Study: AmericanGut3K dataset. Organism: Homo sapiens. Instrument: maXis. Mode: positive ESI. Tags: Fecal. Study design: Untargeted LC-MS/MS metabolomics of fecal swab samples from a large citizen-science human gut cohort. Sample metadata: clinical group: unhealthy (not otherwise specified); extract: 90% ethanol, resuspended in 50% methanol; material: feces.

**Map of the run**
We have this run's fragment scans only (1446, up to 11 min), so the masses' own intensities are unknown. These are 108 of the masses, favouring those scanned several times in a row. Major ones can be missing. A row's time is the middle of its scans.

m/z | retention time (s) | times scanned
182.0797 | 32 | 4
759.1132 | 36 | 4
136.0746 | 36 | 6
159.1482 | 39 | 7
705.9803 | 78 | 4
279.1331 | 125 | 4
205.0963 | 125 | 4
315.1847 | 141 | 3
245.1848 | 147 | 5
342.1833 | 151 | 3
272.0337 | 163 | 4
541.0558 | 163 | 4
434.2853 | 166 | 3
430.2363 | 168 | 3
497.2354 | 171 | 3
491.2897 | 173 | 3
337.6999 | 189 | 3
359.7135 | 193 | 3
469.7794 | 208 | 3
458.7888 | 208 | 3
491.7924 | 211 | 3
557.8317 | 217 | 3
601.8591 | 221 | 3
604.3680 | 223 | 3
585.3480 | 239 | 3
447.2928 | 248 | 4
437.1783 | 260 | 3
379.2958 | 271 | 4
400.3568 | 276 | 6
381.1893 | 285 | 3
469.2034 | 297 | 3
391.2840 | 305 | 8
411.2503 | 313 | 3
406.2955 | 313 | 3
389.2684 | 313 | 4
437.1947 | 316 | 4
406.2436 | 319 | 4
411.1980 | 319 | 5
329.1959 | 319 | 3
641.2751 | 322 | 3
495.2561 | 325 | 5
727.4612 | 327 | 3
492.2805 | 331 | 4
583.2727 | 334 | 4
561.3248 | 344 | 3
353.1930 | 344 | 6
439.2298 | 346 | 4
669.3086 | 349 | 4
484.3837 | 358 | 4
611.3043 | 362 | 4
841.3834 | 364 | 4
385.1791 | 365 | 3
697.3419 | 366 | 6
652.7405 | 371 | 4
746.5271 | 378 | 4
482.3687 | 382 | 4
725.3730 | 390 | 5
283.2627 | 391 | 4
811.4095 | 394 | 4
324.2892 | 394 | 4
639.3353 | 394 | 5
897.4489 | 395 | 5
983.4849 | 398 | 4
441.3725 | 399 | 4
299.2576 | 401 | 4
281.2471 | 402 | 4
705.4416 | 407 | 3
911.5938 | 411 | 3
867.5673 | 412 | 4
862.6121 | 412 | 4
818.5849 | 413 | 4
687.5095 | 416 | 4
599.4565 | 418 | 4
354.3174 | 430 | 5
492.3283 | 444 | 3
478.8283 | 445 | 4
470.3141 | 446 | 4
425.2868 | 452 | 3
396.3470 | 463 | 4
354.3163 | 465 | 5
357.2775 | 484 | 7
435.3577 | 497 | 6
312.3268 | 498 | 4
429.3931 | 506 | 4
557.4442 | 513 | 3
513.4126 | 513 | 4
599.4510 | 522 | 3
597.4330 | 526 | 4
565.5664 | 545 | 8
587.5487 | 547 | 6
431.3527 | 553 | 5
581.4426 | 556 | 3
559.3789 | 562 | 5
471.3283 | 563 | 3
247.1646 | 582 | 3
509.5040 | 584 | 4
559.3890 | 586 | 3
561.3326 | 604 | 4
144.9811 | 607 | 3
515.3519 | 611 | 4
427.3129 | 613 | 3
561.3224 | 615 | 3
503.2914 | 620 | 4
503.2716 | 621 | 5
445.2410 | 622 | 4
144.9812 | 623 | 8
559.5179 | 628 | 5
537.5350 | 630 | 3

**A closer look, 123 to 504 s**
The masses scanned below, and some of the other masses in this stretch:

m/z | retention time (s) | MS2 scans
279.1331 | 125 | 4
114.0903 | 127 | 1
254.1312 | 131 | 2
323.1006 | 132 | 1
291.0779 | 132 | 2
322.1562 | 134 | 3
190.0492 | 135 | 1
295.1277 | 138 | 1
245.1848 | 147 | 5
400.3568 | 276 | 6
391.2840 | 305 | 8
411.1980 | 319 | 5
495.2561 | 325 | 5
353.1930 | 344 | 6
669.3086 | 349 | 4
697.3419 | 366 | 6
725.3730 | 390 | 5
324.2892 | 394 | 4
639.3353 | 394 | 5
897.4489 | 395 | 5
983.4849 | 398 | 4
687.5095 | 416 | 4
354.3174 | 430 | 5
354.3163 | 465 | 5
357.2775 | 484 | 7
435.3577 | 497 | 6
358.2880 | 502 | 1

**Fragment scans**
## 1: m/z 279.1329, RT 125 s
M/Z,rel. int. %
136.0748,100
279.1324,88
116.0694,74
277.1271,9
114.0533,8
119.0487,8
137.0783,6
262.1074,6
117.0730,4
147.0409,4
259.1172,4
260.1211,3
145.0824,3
[M+H]+ of C14H18N2O4; a weak lead is tyrosyl-proline, NC(Cc1ccc(O)cc1)C(=O)N1CCCC1C(=O)O or something close to it. Likely class: Carboxylic acids and derivatives. A better scan would help confirm this.
Structure candidates for C14H18N2O4 [M+H]+, most likely first: tyrosyl-proline, NC(Cc1ccc(O)cc1)C(=O)N1CCCC1C(=O)O, p=0.42; something else, p=0.58
Peaks: m/z 116.0694 C5H10NO2+; m/z 119.0487 C8H7O+; m/z 136.0748 C8H10NO+; m/z 262.1074 C14H16NO4+ (loss of NH3)

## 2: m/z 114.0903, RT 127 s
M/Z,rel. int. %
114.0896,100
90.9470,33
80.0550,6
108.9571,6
Reads as inorganic or metal-containing ion. A better scan would help confirm this.

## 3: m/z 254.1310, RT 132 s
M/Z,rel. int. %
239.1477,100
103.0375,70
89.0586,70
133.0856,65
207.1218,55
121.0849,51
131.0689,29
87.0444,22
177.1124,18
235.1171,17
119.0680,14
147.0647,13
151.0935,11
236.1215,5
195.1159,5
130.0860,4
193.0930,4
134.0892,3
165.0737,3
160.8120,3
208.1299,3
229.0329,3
Unknown.

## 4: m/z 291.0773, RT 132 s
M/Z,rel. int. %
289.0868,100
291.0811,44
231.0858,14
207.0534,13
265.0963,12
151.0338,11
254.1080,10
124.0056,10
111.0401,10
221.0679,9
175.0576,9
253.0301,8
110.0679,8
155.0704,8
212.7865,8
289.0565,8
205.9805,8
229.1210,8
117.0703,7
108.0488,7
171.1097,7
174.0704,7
Low-mass fragments fit 117.0703 C9H9+.

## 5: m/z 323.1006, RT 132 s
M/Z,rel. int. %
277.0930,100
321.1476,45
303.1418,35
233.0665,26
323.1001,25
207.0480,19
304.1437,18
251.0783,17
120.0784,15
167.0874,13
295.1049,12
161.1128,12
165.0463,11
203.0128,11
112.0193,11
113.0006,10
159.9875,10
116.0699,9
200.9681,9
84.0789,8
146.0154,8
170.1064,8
Tentative composition C18H15N2O4+. A better scan would help confirm this.

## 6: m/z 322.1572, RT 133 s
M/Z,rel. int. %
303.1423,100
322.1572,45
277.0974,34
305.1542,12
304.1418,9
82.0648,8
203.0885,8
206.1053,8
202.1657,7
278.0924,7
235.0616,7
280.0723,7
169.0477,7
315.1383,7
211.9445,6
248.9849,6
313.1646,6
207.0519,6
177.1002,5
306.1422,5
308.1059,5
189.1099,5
Tentative composition C19H20N3O2+. A better scan would help confirm this.

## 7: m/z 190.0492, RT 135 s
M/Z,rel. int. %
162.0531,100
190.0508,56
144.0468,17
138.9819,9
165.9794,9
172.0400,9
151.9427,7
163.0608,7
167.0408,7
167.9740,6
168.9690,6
Tentative composition C10H8NO3+. A better scan would help confirm this.

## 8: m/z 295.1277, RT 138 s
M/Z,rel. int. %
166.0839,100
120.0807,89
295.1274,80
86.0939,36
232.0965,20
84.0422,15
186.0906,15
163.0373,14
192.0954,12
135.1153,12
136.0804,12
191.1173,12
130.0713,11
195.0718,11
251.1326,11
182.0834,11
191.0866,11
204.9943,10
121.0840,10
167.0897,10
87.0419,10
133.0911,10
[M+H]+ of C14H18N2O5; best candidate, uncertain: Glutamylphenylalanine, NC(CCC(=O)NC(Cc1ccccc1)C(=O)O)C(=O)O. Likely class: Carboxylic acids and derivatives.
Structure candidates for C14H18N2O5 [M+H]+, most likely first: Glutamylphenylalanine, NC(CCC(=O)NC(Cc1ccccc1)C(=O)O)C(=O)O, p=0.58; something else, p=0.42
Peaks: m/z 120.0807 C8H10N+; m/z 182.0834 C12H10N2+•; m/z 186.0906 C12H12NO+; m/z 191.1173 C11H15N2O+; m/z 232.0965 C13H14NO3+ (loss of CH5NO2)

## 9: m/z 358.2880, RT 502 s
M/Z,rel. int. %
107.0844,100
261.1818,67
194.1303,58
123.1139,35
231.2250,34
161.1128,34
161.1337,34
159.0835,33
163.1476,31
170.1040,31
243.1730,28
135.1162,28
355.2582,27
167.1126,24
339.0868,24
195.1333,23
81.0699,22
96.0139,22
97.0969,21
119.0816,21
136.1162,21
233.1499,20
Low-mass fragments fit 135.1162 C10H15+, 81.0699 C6H9+.

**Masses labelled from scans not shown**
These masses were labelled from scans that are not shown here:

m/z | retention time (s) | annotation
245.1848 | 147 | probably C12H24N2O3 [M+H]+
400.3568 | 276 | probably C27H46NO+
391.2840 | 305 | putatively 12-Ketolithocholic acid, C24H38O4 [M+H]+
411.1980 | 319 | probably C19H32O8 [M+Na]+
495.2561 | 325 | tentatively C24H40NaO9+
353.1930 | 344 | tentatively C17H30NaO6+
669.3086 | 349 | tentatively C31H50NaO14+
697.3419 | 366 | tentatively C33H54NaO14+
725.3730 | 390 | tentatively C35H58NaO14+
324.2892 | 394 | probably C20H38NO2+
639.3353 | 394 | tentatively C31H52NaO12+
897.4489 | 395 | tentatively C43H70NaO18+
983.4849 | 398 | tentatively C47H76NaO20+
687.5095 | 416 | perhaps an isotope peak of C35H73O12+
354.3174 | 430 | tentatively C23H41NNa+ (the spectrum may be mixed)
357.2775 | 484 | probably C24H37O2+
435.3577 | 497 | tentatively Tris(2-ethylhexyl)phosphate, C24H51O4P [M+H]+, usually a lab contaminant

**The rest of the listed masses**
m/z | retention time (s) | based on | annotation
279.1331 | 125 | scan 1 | tentatively tyrosyl-proline or an isomer, C14H18N2O4 [M+H]+
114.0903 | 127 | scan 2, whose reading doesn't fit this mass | unknown
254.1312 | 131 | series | likely an ethoxylated polymer, in a series with steps of C2H4O
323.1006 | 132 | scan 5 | tentatively C18H15N2O4+
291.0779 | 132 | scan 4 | unknown
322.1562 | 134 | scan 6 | tentatively C19H20N3O2+
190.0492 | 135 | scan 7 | tentatively C10H8NO3+
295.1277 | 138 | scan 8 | tentatively Glutamylphenylalanine, C14H18N2O5 [M+H]+
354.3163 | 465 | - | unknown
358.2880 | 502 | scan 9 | unknown